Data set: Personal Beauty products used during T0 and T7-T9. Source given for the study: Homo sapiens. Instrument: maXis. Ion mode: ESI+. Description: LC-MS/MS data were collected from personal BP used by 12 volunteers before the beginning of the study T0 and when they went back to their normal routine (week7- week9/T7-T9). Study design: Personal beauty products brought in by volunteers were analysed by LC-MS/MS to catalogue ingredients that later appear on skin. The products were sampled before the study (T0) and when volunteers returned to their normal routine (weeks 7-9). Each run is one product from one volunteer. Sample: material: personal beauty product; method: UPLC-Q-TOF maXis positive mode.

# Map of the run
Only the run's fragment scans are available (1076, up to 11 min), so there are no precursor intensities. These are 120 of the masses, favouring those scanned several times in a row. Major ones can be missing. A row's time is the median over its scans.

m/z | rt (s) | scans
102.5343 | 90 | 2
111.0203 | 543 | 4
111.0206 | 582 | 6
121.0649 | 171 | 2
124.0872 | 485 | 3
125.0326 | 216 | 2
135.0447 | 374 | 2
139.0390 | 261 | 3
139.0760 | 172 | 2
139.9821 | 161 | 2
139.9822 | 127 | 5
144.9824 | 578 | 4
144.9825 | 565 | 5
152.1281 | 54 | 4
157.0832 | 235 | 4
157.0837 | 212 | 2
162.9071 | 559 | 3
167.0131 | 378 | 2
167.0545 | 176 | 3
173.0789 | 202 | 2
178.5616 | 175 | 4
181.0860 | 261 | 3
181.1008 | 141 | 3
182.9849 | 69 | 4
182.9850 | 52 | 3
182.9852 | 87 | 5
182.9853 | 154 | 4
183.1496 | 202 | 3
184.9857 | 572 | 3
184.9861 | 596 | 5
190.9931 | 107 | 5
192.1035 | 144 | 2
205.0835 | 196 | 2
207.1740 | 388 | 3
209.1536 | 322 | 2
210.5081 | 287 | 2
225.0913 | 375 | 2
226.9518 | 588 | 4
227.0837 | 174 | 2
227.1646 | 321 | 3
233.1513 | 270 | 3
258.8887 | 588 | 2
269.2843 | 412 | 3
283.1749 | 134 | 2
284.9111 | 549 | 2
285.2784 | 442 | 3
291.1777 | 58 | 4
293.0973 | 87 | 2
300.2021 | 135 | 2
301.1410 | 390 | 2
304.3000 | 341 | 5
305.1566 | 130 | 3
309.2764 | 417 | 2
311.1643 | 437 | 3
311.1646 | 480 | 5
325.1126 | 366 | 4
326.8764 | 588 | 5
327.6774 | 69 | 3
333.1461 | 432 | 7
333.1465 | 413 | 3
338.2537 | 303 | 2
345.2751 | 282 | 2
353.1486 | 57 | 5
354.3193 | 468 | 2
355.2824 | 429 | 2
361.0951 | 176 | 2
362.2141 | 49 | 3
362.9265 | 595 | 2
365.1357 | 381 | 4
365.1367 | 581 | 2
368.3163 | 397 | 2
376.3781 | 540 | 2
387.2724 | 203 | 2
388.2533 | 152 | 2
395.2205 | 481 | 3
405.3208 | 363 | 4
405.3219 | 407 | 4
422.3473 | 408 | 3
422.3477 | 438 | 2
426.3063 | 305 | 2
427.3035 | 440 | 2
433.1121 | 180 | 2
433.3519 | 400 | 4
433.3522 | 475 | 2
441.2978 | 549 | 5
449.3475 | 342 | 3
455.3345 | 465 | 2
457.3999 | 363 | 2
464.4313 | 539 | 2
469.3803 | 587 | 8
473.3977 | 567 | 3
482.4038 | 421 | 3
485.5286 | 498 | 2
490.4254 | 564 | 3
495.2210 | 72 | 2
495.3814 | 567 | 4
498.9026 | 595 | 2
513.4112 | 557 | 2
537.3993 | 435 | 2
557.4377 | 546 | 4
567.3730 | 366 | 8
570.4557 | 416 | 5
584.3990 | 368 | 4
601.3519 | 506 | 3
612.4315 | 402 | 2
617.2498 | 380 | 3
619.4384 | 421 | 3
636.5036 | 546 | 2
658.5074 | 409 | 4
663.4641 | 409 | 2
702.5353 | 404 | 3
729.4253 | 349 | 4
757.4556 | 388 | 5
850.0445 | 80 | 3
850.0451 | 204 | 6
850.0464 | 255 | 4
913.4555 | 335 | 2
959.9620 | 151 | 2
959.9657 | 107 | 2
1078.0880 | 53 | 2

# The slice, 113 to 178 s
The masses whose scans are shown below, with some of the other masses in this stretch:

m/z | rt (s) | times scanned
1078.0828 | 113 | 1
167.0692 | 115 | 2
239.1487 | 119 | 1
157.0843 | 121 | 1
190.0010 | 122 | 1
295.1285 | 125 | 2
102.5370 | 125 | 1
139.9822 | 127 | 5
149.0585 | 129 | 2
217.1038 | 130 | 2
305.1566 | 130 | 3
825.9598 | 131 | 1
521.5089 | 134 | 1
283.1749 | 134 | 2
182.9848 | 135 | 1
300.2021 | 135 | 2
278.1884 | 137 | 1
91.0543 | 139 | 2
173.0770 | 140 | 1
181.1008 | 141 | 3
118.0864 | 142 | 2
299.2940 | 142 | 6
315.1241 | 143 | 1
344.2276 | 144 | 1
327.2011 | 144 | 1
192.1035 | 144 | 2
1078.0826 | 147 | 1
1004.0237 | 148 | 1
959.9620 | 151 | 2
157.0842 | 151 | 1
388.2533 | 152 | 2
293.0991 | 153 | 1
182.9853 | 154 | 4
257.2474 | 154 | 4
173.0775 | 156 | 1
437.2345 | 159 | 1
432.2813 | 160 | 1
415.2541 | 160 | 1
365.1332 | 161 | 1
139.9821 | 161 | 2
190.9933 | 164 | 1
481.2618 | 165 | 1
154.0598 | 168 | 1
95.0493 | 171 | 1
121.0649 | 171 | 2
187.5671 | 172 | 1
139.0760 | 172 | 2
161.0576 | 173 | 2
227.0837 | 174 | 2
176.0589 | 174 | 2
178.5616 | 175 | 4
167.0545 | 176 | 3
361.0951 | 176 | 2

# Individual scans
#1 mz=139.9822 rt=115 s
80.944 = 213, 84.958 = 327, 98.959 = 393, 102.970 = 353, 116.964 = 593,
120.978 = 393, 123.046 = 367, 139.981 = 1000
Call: Reads as inorganic or metal-containing ion. A better scan would help confirm this.

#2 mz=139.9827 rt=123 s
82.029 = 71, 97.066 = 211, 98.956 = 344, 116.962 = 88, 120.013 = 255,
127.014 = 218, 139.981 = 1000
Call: Reads as inorganic or metal-containing ion. A better scan would help confirm this.

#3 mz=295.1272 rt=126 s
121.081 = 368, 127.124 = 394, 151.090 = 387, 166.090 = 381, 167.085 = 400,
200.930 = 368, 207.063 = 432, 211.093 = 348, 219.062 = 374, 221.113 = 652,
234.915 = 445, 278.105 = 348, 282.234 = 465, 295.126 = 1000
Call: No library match. No confident formula. Low-mass fragments fit 127.124 C7H15N2+.

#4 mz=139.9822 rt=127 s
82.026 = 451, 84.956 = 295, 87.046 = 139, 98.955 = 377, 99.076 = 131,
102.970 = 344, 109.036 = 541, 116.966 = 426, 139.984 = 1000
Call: Reads as inorganic or metal-containing ion. A better scan would help confirm this.

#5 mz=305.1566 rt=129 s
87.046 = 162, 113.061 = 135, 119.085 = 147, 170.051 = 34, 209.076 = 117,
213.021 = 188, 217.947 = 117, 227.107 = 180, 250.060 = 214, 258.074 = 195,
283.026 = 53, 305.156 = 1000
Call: Ion formula probably C12H26NaO7+. This ion alone may not settle the call.

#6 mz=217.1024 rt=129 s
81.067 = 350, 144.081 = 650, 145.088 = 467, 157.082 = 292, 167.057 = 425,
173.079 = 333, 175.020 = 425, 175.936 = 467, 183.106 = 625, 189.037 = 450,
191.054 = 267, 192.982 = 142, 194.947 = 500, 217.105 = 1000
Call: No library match. No confident formula. Precursor loses C2H4O2 to 157.082.

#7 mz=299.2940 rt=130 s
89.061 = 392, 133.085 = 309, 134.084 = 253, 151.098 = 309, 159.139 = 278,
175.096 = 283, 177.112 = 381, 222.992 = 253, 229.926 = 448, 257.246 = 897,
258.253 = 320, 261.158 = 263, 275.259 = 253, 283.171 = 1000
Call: Ion formula probably C19H39O2+. Some main peaks are unassigned, so the spectrum may be mixed.

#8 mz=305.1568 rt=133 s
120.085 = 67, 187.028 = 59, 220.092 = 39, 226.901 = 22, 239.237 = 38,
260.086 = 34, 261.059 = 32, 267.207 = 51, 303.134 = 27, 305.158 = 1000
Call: Composition C12H26NaO7+; not identified further. This ion alone may not settle the call.

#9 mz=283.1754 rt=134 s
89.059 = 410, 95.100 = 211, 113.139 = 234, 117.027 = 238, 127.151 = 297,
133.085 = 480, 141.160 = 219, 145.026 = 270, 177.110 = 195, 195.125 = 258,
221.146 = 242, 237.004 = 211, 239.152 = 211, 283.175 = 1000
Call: Tentatively Hexaethylene glycol, OCCOCCOCCOCCOCCOCCO (C12H26O7, [M+H]+). Some main peaks are unassigned, so the spectrum may be mixed.

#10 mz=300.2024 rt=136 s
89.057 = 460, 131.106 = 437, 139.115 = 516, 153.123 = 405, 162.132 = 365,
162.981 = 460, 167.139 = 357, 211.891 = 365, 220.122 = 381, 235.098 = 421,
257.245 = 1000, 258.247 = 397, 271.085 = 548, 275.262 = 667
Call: Comes out with scan 9, and together they fit one molecule, C12H26O7, as [M+H]+ there and [M+NH4]+ here. So this ion is probably C12H30NO7+.

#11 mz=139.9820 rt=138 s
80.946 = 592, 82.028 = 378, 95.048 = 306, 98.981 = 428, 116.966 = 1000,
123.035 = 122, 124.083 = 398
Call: Reads as inorganic or metal-containing ion.

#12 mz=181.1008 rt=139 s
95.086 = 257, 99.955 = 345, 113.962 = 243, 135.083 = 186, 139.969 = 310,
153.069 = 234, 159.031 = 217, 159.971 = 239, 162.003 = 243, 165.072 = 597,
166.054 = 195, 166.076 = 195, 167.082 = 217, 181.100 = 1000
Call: Composition C14H13+; not identified further. A better scan would help confirm this. Some main peaks are unassigned, so the spectrum may be mixed.

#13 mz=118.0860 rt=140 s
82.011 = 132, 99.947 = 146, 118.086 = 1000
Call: Ion formula probably C5H12NO2+. A better scan would help confirm this.

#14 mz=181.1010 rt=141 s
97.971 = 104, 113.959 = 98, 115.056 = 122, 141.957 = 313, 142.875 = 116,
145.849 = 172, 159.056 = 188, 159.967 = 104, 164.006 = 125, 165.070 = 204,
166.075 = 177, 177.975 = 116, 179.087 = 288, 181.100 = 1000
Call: Composition C14H13+; not identified further. A better scan would help confirm this.

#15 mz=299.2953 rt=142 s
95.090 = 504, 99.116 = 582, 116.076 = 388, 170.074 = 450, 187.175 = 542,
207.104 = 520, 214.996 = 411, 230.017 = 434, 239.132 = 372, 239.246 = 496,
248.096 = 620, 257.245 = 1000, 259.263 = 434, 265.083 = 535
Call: Ion formula probably C19H39O2+. Some main peaks are unassigned, so the spectrum may be mixed.

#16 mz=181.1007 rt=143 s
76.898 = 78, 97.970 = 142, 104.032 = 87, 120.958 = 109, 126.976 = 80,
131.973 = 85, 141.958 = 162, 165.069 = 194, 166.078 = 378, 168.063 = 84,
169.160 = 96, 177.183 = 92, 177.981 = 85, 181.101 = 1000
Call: Composition C14H13+; not identified further. A better scan would help confirm this.

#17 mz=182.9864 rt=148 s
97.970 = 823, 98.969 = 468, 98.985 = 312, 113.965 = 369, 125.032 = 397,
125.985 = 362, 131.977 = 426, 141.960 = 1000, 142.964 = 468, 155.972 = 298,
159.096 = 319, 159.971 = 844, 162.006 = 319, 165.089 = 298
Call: Reads as inorganic or metal-containing ion. A better scan would help confirm this.

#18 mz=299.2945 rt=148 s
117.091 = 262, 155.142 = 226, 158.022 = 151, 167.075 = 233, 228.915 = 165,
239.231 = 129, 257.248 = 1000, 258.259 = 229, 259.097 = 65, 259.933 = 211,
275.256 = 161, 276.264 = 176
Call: Likely formula C19H38O2 ([M+H]+, ion C19H39O2+). Class: Fatty Acyls.
Chance of each structure for C19H38O2 [M+H]+: Isopropyl palmitate, CCCCCCCCCCCCCCCC(=O)OC(C)C, p=0.39; 11-methyldodecyl hexanoate, CCCCCC(=O)OCCCCCCCCCCC(C)C, p=0.07; Methyl stearate, CCCCCCCCCCCCCCCCCC(=O)OC, p=0.05; tridecyl hexanoate, CCCCCCCCCCCCCOC(=O)CCCCC, p=0.05; none of these, p=0.44
Peaks: m/z 117.091 C6H13O2+; m/z 155.142 C10H19O+; m/z 257.248 C16H33O2+ (C3H6 lost)

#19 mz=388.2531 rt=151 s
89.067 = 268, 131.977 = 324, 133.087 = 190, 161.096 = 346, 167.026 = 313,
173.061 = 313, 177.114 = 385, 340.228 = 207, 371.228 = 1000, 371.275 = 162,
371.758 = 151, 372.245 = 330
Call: Ion formula probably C16H38NO9+. A better scan would help confirm this.
Peaks: m/z 133.087 C6H13O3+; m/z 161.096 C11H13O+; m/z 173.061 C11H9O2+; m/z 371.228 C16H35O9+ (NH3 lost)

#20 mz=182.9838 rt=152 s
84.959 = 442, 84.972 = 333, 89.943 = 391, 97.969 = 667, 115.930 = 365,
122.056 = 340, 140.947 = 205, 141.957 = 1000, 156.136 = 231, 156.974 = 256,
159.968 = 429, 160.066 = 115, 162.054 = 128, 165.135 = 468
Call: Reads as inorganic or metal-containing ion. A better scan would help confirm this.

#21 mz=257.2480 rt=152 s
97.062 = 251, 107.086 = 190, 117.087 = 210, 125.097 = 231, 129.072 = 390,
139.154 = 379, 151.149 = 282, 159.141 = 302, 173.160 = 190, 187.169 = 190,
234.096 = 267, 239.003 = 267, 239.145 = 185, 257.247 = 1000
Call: Ion formula probably C16H33O2+. Possibly formed in the source.

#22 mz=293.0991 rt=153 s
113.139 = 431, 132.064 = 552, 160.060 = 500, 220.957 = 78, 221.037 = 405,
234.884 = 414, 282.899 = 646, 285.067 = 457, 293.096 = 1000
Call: Ion formula probably C10H17N2O8+.

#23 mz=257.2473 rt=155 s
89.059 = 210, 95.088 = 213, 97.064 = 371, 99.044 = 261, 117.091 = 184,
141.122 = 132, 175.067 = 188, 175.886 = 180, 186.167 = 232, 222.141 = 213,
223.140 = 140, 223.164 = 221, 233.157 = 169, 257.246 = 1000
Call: Likely formula C16H32O2 ([M+H]+, ion C16H33O2+).

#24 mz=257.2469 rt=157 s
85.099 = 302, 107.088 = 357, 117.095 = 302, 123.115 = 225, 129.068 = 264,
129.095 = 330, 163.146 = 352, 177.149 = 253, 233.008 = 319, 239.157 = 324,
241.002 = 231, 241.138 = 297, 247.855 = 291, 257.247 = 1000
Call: Ion formula probably C16H33O2+. A better scan would help confirm this. Some main peaks are unassigned, so the spectrum may be mixed.

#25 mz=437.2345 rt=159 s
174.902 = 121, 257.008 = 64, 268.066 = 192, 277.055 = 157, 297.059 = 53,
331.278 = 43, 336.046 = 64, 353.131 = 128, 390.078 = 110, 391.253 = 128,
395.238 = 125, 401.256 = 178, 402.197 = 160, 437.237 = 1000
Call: Composition C18H38NaO10+; not identified further. This ion alone may not settle the call.

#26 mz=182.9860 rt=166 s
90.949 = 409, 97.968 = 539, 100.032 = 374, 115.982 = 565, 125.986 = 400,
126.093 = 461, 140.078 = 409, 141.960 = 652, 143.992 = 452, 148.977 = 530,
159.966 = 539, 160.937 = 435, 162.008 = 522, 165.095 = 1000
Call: Reads as inorganic or metal-containing ion. A better scan would help confirm this.

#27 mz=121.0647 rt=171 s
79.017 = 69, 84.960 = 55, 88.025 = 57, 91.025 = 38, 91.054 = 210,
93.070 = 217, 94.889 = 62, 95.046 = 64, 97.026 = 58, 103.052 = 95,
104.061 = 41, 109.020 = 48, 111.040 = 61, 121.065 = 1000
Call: Composition C8H9O+; not identified further.

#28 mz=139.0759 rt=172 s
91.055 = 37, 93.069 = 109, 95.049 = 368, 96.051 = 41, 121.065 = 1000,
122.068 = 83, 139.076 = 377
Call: Likely formula C8H10O2 ([M+H]+, ion C8H11O2+).
Peaks: m/z 93.069 C7H9+ (CH2O2 lost); m/z 95.049 C6H7O+ (C2H4O lost); m/z 121.065 C8H9O+ (H2O lost); m/z 139.076 precursor

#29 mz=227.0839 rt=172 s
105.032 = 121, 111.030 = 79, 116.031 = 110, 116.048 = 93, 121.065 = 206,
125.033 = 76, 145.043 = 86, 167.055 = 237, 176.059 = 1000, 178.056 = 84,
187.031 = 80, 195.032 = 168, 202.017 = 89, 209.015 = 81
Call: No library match. Ranked ion formulas (unconfirmed): C11H16O3P+, score 0.13.

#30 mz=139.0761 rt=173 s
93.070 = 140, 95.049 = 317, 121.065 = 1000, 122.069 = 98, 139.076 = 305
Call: Composition C8H11O2+; not identified further.
Peaks: m/z 93.070 C7H9+ (CH2O2 lost); m/z 95.049 C6H7O+ (C2H4O lost); m/z 121.065 C8H9O+ (H2O lost); m/z 139.076 precursor

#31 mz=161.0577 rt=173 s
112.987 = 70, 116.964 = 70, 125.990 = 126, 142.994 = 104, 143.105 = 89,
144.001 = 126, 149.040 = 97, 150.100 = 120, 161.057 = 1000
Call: Comes out with scan 28, and together they fit one molecule, C8H10O2, as [M+H]+ there and [M+Na]+ here. That would make the ion C8H10NaO2+.

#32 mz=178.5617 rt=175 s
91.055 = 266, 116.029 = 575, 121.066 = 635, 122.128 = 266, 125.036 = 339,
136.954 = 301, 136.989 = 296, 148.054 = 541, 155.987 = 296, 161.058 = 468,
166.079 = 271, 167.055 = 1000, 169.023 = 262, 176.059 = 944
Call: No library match. No confident formula.

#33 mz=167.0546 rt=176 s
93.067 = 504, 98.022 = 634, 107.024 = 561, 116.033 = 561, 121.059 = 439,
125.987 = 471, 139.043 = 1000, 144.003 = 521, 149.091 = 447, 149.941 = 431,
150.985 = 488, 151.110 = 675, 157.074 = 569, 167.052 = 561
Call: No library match. No confident formula. Low-mass fragments fit 116.033 C4H6NO3+.

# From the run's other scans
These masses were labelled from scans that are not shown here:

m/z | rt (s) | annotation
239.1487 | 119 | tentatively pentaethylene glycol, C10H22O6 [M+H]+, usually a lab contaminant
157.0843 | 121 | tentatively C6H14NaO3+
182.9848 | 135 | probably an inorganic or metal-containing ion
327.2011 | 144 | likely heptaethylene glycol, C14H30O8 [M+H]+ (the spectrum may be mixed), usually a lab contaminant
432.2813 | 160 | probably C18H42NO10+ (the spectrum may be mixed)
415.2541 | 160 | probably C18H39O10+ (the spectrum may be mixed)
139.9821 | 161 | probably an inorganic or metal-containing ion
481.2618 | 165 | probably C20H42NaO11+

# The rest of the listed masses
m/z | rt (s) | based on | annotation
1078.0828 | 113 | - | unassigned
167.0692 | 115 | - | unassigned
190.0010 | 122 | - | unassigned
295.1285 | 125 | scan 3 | unassigned
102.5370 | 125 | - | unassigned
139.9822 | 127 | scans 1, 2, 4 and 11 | probably an inorganic or metal-containing ion
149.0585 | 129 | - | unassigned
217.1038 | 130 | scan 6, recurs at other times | unassigned (perhaps background, or a peak's tail)
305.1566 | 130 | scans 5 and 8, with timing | probably [M+Na]+ of the molecule that gives 283.1749 (tentatively Hexaethylene glycol), usually a lab contaminant
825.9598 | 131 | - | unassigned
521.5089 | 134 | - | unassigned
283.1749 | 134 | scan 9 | tentatively Hexaethylene glycol, C12H26O7 [M+H]+ (the spectrum may be mixed), usually a lab contaminant
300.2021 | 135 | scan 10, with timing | probably [M+NH4]+ of the molecule that gives 283.1749 (tentatively Hexaethylene glycol), usually a lab contaminant
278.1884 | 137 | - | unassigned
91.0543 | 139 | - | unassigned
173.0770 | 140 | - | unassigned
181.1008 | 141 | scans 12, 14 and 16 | probably C14H13+ (the spectrum may be mixed)
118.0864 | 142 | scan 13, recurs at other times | tentatively C5H12NO2+ (perhaps background, or a peak's tail)
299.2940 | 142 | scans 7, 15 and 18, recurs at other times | probably C19H38O2 [M+H]+ (perhaps background, or a peak's tail)
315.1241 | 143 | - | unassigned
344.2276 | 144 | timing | probably [M+NH4]+ of the molecule that gives 327.2011 (likely heptaethylene glycol), usually a lab contaminant
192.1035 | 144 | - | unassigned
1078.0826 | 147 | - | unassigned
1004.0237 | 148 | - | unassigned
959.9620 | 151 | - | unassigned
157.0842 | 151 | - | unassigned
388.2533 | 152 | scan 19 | tentatively C16H38NO9+
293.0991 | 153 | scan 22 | tentatively C10H17N2O8+
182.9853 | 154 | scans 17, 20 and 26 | probably an inorganic or metal-containing ion
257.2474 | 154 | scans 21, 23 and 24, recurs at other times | probably C16H32O2 [M+H]+ (perhaps background, or a peak's tail)
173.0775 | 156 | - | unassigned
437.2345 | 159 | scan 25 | probably C18H38NaO10+
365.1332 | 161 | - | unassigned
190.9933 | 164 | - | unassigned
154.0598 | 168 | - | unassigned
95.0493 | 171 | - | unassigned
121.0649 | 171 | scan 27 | probably C8H9O+
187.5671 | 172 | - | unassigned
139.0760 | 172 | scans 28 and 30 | probably C8H10O2 [M+H]+
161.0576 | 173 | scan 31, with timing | probably [M+Na]+ of the molecule that gives 139.0760 (C8H10O2)
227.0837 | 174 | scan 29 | unassigned
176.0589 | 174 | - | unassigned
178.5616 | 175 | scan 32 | unassigned
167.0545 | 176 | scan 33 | unassigned
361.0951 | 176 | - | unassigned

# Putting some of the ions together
- At 134 s, 3 masses probably come from one molecule, tentatively Hexaethylene glycol (C12H26O7), usually a lab contaminant: 283.1749 [M+H]+, 305.1566 [M+Na]+ and 300.2021 [M+NH4]+.
- At 144 s, 2 masses probably come from one molecule, likely heptaethylene glycol (C14H30O8), usually a lab contaminant: 327.2011 [M+H]+ and 344.2276 [M+NH4]+.
- At 172 s, 2 masses probably come from one molecule, C8H10O2: 139.0760 [M+H]+ and 161.0576 [M+Na]+.